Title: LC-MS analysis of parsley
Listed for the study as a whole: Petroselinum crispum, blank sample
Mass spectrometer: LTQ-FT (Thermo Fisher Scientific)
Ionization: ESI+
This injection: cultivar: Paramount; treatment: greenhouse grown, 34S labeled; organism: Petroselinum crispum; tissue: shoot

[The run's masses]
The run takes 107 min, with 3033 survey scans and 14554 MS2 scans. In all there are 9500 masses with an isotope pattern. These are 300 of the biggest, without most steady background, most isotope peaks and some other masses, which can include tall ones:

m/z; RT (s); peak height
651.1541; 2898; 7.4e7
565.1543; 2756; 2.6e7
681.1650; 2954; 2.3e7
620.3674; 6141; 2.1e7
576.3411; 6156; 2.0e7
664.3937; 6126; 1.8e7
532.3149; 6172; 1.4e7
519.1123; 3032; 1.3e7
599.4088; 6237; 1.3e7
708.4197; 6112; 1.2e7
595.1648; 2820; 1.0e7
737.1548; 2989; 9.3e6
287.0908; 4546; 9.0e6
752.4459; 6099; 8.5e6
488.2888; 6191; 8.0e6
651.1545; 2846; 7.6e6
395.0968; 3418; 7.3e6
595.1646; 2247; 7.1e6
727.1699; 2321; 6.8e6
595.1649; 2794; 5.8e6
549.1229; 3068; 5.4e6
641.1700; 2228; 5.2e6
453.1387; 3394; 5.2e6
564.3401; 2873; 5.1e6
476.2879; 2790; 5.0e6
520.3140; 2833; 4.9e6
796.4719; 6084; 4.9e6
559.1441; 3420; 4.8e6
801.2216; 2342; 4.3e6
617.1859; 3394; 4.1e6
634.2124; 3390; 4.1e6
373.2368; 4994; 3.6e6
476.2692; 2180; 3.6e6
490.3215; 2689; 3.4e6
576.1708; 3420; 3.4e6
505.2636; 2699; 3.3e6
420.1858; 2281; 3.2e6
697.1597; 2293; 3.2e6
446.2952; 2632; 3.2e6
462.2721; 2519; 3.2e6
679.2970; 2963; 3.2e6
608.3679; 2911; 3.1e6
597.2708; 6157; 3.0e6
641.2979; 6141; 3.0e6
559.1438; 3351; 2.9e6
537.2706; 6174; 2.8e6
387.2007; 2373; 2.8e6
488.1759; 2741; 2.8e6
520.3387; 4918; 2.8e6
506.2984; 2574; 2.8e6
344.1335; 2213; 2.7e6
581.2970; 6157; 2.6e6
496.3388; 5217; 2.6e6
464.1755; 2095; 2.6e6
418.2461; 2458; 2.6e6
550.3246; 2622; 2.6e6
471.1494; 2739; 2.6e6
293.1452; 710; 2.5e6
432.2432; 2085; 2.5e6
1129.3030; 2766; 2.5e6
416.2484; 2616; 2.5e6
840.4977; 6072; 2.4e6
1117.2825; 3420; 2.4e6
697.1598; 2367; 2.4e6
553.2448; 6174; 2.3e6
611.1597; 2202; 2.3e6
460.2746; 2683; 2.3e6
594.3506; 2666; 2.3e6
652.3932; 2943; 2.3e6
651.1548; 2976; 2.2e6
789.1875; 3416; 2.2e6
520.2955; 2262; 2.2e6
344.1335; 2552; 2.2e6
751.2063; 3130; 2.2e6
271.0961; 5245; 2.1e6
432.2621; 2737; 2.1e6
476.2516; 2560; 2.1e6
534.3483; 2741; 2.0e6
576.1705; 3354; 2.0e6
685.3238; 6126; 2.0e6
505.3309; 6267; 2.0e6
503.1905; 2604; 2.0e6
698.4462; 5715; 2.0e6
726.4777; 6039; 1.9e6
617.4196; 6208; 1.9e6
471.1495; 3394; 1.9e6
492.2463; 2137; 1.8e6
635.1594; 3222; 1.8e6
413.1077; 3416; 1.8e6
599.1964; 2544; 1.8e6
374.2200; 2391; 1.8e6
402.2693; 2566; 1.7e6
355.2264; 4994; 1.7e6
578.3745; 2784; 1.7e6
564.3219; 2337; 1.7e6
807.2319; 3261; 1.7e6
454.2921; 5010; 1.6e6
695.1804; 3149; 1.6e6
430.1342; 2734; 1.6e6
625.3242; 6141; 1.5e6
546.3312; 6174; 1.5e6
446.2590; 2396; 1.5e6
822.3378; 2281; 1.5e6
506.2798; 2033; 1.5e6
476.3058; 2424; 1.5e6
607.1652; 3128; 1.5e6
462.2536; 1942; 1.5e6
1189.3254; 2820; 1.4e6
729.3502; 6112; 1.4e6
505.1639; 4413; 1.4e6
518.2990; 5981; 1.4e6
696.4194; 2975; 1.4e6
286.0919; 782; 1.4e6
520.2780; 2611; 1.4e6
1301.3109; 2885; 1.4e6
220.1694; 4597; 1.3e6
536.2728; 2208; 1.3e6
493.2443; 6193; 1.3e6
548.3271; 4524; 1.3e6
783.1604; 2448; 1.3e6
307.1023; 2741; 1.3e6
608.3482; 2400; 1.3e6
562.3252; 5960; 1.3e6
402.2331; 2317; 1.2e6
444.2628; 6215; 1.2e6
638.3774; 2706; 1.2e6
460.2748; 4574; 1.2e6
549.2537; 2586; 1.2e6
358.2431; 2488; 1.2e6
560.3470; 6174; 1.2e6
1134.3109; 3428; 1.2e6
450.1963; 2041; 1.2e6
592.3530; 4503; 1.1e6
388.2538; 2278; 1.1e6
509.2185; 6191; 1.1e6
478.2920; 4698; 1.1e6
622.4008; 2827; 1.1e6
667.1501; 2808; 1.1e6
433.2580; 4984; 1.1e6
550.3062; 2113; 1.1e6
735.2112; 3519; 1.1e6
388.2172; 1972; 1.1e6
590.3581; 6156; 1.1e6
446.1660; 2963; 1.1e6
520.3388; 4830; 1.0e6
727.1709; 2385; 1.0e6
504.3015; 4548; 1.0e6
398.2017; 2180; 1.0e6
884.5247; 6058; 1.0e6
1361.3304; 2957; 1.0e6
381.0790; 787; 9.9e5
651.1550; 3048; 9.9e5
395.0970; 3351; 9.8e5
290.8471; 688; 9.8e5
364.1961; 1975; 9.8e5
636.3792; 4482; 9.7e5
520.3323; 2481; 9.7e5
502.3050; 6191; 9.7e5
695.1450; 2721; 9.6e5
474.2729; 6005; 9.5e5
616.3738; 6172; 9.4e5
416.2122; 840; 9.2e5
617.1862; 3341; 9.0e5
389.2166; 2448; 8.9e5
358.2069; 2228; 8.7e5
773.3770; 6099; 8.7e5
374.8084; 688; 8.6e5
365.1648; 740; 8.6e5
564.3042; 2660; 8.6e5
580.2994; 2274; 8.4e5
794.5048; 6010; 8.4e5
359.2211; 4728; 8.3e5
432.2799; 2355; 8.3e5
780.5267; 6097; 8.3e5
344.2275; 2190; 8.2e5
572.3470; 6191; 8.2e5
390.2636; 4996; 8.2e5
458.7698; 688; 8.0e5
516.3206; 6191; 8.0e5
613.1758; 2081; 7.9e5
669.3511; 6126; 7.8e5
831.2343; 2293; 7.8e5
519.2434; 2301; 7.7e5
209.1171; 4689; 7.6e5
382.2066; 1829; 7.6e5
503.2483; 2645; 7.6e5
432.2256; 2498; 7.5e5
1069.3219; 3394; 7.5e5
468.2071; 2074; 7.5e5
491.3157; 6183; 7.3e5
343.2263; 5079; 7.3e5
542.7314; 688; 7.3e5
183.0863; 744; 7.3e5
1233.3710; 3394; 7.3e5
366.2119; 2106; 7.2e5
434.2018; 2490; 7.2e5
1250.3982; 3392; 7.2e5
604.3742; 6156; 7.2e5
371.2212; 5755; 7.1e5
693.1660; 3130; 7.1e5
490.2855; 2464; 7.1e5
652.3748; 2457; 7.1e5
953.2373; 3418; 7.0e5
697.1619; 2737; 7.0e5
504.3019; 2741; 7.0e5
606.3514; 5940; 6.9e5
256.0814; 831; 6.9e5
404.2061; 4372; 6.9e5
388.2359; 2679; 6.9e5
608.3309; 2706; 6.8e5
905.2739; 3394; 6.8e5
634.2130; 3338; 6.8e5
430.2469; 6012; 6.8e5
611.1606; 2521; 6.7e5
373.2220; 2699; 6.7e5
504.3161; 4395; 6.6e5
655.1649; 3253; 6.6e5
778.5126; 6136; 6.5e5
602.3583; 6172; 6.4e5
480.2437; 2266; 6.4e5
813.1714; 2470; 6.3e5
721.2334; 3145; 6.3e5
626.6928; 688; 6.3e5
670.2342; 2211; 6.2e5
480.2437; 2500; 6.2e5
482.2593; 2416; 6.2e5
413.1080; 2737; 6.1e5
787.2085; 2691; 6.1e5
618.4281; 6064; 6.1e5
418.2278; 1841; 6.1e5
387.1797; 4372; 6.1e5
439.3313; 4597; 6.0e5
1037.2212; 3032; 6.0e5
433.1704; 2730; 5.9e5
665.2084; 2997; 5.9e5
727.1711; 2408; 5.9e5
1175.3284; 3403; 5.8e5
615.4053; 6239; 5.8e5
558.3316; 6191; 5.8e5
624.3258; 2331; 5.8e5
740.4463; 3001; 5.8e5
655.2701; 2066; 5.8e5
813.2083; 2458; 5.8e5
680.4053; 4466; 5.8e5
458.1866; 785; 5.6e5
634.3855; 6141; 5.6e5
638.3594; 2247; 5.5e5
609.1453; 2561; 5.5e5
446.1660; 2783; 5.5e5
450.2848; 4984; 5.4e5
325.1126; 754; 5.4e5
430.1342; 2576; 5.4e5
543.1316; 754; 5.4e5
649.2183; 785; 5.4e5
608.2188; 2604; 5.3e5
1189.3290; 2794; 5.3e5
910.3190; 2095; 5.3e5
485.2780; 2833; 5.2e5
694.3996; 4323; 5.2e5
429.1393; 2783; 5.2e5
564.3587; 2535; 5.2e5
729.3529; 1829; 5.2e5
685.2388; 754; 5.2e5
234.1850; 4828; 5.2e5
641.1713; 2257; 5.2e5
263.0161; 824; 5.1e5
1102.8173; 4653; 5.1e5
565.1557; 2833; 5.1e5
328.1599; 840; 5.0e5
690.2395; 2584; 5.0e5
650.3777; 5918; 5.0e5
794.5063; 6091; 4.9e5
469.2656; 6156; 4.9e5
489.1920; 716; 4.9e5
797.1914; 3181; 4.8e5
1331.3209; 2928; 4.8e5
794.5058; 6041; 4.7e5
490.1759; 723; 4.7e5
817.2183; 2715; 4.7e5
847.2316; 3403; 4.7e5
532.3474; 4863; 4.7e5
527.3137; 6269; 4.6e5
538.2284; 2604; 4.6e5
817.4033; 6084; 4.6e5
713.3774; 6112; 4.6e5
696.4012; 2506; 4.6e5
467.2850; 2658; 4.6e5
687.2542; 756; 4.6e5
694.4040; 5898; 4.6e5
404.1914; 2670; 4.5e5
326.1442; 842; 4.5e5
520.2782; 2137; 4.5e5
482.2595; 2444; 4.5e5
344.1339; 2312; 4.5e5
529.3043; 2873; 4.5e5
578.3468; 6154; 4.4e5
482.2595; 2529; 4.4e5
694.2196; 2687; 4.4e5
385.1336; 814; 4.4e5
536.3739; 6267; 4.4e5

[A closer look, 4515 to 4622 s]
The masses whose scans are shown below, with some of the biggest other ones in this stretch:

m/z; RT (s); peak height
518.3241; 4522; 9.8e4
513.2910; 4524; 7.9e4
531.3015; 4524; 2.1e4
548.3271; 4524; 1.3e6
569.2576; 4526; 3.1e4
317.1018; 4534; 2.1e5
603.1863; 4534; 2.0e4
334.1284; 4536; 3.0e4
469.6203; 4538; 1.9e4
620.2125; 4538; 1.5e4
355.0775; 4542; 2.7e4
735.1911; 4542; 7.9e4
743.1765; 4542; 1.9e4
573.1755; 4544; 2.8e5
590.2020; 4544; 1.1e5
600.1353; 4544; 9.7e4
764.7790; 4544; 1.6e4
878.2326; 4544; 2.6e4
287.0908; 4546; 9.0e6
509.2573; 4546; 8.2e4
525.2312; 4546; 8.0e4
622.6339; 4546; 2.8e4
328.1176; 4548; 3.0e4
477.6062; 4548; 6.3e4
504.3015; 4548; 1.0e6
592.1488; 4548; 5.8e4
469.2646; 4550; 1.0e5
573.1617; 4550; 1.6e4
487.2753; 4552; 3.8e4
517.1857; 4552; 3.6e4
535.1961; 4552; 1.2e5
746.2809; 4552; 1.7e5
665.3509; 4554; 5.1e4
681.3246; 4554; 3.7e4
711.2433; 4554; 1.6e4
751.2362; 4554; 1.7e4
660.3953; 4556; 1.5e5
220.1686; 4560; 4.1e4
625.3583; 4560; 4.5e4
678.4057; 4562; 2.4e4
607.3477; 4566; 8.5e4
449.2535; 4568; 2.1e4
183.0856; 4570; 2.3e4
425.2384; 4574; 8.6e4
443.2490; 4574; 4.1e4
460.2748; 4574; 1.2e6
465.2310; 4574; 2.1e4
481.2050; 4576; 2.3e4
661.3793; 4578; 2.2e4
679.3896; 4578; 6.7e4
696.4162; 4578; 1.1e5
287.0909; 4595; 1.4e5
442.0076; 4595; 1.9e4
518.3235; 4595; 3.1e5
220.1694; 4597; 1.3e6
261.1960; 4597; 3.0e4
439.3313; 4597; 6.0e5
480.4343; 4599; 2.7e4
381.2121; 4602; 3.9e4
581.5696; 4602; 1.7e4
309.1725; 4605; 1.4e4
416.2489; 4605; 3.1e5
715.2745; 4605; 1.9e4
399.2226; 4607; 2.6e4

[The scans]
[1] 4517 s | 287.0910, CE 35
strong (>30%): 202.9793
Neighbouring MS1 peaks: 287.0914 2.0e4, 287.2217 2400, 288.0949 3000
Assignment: The ion is C16H15O5+. A better scan would help confirm this. Much of the strong signal is not assigned to this ion.

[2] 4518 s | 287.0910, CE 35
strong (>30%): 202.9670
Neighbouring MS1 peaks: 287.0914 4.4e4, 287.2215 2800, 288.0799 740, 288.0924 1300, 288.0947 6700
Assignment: The ion is C16H15O5+. A better scan would help confirm this. Much of the strong signal is not assigned to this ion.

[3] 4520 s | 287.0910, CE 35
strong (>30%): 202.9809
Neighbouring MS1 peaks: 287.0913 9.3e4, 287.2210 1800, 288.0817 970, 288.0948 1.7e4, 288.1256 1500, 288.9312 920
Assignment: The ion is C16H15O5+. A better scan would help confirm this. Much of the strong signal is not assigned to this ion.

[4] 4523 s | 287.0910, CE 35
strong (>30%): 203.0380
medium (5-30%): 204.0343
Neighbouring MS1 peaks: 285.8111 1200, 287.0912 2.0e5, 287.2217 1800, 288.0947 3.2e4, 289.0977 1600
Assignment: The ion is C16H15O5+. A better scan would help confirm this. Much of the strong signal is not assigned to this ion.

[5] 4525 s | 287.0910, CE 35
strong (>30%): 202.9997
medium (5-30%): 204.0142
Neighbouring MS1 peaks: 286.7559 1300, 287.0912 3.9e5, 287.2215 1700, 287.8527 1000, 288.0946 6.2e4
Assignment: The ion is C16H15O5+. A better scan would help confirm this. Much of the strong signal is not assigned to this ion.

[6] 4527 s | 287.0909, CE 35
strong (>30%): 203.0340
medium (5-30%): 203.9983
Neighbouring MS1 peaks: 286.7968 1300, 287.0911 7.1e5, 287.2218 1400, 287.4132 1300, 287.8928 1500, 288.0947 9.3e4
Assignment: Best ion formula, uncertain: C16H15O5+. Estimated probability 0.68. Likely class: Coumarins and derivatives.
Fragment ions:
203.0340 C11H7O4+ (C5H8O lost)
Possible structures for C16H14O5 [M+H]+ (probability):
Oxypeucedanin, CC1(C)OC1COc1c2ccoc2cc2oc(=O)ccc12: 26%
none of these: 74%

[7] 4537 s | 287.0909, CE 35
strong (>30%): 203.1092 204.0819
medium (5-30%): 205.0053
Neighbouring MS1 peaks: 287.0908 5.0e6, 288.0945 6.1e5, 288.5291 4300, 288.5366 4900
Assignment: The ion is C16H15O5+. A better scan would help confirm this. Much of the strong signal is not assigned to this ion.

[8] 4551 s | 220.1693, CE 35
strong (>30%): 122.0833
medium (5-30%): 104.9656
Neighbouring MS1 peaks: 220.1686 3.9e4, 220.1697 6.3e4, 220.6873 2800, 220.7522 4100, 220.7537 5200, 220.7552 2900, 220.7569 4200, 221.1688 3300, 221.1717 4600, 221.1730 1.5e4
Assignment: The ion is C14H22NO+. A better scan would help confirm this. Much of the strong signal is not assigned to this ion. The spectrum may be mixed.

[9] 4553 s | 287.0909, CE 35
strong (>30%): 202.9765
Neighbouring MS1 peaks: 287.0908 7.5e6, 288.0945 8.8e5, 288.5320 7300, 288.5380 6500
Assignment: The ion is C16H15O5+. A better scan would help confirm this. Much of the strong signal is not assigned to this ion.

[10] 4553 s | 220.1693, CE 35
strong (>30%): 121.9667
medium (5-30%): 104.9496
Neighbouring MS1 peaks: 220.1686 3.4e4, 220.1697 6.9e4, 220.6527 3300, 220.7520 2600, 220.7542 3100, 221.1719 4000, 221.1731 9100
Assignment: The ion is C14H22NO+. A better scan would help confirm this. Much of the strong signal is not assigned to this ion.

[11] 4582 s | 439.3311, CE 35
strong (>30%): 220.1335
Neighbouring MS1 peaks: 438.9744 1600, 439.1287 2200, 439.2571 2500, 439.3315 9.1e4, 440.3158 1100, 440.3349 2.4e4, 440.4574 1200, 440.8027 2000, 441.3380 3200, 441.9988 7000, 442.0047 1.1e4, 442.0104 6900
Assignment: Best ion formula, uncertain: C28H43N2O2+. Estimated probability 0.65.
Fragment ions:
220.1335 C13H18NO2+

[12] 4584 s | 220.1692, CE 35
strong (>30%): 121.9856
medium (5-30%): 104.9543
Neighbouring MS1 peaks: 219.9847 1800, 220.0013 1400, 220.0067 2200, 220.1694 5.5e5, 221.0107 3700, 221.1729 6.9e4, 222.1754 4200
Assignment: The ion is C14H22NO+. A better scan would help confirm this. Much of the strong signal is not assigned to this ion.

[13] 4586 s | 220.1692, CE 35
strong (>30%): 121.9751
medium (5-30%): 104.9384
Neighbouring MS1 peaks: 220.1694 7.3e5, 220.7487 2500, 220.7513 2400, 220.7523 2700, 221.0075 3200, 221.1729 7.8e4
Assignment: The ion is C14H22NO+. A better scan would help confirm this. Much of the strong signal is not assigned to this ion.

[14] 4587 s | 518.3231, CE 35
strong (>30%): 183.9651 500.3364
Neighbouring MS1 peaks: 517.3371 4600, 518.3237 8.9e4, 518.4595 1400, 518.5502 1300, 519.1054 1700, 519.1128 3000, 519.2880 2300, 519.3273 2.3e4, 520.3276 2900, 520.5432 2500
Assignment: The ion is C26H49NO7P+. A better scan would help confirm this. Much of the strong signal is not assigned to this ion.

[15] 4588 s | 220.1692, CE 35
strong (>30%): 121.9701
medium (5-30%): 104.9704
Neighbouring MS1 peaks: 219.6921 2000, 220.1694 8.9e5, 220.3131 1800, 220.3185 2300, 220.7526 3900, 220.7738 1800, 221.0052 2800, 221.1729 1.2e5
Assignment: The ion is C14H22NO+. A better scan would help confirm this. Much of the strong signal is not assigned to this ion.

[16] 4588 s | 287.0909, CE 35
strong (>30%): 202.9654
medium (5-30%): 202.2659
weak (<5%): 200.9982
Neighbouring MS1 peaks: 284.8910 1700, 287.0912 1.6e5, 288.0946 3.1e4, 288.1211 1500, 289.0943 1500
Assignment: The ion is C16H15O5+. A better scan would help confirm this. Much of the strong signal is not assigned to this ion.

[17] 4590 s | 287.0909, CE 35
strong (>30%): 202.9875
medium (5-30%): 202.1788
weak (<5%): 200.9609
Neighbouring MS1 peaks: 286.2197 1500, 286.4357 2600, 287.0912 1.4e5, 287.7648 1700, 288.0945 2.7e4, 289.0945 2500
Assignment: The ion is C16H15O5+. A better scan would help confirm this. Much of the strong signal is not assigned to this ion.

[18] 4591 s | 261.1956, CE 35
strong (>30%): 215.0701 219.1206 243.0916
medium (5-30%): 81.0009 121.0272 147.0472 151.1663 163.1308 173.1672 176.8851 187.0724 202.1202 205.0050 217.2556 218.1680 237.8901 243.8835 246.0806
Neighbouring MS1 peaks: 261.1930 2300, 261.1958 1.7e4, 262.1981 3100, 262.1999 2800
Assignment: Best ion formula, uncertain: C16H25N2O+. This ion alone may not settle the call. Much of the strong signal is not assigned to this ion.

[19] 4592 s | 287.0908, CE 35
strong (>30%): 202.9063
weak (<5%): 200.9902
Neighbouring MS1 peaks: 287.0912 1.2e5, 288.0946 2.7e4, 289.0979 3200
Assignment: The ion is C16H15O5+. A better scan would help confirm this. Much of the strong signal is not assigned to this ion.

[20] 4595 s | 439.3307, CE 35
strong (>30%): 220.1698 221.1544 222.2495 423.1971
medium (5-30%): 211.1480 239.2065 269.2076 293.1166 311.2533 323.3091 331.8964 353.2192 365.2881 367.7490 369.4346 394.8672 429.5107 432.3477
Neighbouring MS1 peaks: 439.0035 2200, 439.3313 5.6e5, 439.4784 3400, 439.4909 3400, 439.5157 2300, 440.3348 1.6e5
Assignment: C28H43N2O2+; most likely C14H21NO as [2M+H]+. No structure assigned. This ion alone may not settle the call. Estimated probability 0.74.
Fragment ions:
211.1480 C16H19+
220.1698 C14H22NO+
221.1544 C14H21O2+

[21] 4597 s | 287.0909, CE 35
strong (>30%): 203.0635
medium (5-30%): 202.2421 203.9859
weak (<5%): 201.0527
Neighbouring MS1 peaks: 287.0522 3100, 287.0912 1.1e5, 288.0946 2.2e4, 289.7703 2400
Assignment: The ion is C16H15O5+. A better scan would help confirm this. Much of the strong signal is not assigned to this ion.

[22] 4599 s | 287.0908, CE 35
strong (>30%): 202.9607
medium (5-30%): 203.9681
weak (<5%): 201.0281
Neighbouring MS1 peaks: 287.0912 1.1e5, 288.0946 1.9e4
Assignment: The ion is C16H15O5+. A better scan would help confirm this. Much of the strong signal is not assigned to this ion.

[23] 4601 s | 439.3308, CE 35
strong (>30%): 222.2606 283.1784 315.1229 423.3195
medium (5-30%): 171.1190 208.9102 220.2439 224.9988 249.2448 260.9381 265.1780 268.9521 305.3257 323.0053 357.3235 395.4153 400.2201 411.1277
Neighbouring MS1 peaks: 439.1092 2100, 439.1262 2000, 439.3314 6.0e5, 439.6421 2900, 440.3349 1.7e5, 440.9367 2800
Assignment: Best ion formula, uncertain: C28H43N2O2+. This ion alone may not settle the call. Much of the strong signal is not assigned to this ion.

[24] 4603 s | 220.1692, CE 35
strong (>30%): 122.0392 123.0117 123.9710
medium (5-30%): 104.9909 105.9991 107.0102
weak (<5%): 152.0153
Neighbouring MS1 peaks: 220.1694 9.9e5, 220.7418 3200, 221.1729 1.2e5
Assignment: The ion is C14H22NO+. A better scan would help confirm this. Much of the strong signal is not assigned to this ion.

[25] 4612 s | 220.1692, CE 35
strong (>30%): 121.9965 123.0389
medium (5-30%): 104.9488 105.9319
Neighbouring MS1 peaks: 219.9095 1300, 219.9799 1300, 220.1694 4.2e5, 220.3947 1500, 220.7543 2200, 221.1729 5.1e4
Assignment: The ion is C14H22NO+. A better scan would help confirm this. Much of the strong signal is not assigned to this ion.

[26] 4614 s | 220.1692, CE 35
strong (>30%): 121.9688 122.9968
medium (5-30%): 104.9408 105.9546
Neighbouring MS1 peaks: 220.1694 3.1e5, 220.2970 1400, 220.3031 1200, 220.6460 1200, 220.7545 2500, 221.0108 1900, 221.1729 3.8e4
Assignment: The ion is C14H22NO+. A better scan would help confirm this. Much of the strong signal is not assigned to this ion.

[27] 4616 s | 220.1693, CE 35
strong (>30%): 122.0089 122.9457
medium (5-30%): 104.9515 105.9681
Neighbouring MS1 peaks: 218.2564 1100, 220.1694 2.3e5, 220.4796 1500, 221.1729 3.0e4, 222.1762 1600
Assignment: The ion is C14H22NO+. A better scan would help confirm this. Much of the strong signal is not assigned to this ion.

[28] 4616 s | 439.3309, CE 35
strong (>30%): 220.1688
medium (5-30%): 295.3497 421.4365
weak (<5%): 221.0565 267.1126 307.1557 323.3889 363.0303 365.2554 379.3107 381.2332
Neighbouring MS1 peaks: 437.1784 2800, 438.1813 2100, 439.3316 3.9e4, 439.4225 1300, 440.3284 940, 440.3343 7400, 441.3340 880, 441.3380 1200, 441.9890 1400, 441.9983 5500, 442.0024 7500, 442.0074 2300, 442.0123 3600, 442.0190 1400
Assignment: Best ion formula, uncertain: C28H43N2O2+. This ion alone may not settle the call. Estimated probability 0.66.
Fragment ions:
220.1688 C14H22NO+
379.3107 C26H39N2+ (C2H4O2 lost)

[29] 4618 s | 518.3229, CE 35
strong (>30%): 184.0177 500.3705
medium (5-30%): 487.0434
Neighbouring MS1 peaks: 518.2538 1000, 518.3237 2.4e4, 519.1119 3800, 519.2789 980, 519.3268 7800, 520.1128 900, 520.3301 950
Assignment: The ion is C26H49NO7P+. A better scan would help confirm this. Much of the strong signal is not assigned to this ion.

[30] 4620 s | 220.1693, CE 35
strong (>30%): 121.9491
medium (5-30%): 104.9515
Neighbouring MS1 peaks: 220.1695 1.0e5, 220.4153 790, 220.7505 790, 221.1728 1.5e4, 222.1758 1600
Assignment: The ion is C14H22NO+. A better scan would help confirm this. Much of the strong signal is not assigned to this ion.

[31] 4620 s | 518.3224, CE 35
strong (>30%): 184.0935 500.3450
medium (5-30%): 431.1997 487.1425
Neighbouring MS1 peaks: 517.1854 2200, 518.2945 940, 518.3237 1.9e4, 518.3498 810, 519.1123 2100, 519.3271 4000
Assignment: The ion is C26H49NO7P+. A better scan would help confirm this. Much of the strong signal is not assigned to this ion.

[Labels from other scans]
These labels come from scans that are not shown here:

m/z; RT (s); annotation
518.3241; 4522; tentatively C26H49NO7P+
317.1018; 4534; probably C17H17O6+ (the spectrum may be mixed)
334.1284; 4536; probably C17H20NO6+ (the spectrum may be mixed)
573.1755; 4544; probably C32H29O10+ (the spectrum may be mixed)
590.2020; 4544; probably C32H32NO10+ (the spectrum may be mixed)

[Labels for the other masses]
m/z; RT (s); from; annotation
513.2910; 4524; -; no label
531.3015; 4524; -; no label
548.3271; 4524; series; probably an ethoxylated polymer, one of a series 44.026 Da apart in neutral mass
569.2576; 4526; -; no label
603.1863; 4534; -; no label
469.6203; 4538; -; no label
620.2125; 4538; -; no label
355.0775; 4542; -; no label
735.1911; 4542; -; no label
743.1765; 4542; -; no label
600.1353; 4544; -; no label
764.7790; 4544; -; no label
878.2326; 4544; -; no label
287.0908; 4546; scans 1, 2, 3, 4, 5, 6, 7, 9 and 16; probably C16H15O5+ (the spectrum may be mixed)
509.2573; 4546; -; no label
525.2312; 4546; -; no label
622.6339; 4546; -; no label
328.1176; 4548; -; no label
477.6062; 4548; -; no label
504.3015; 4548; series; probably an ethoxylated polymer, one of a series 44.026 Da apart in neutral mass
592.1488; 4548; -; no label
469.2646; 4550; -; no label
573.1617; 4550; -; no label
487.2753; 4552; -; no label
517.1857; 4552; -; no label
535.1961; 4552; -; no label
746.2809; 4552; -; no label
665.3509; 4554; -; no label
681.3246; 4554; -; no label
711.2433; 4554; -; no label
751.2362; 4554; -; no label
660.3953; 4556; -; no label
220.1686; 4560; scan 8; probably C14H22NO+ (the spectrum may be mixed)
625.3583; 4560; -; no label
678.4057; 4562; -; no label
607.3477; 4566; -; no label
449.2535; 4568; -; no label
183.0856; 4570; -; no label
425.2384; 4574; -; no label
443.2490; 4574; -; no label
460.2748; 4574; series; probably an ethoxylated polymer, one of a series 44.026 Da apart in neutral mass
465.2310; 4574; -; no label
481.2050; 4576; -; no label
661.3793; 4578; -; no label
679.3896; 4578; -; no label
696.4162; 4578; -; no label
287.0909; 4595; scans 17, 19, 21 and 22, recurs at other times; probably C16H15O5+ (the spectrum may be mixed) (perhaps background, or a peak's tail)
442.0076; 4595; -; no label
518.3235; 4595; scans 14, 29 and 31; probably C26H49NO7P+ (the spectrum may be mixed)
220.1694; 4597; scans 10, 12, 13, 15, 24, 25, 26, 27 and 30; probably C14H22NO+ (the spectrum may be mixed)
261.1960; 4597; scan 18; tentatively C16H25N2O+ (the spectrum may be mixed)
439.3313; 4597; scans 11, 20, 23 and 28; probably C14H21NO [2M+H]+
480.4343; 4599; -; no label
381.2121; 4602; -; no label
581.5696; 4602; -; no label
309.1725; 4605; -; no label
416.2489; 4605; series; probably an ethoxylated polymer, one of a series 44.026 Da apart in neutral mass
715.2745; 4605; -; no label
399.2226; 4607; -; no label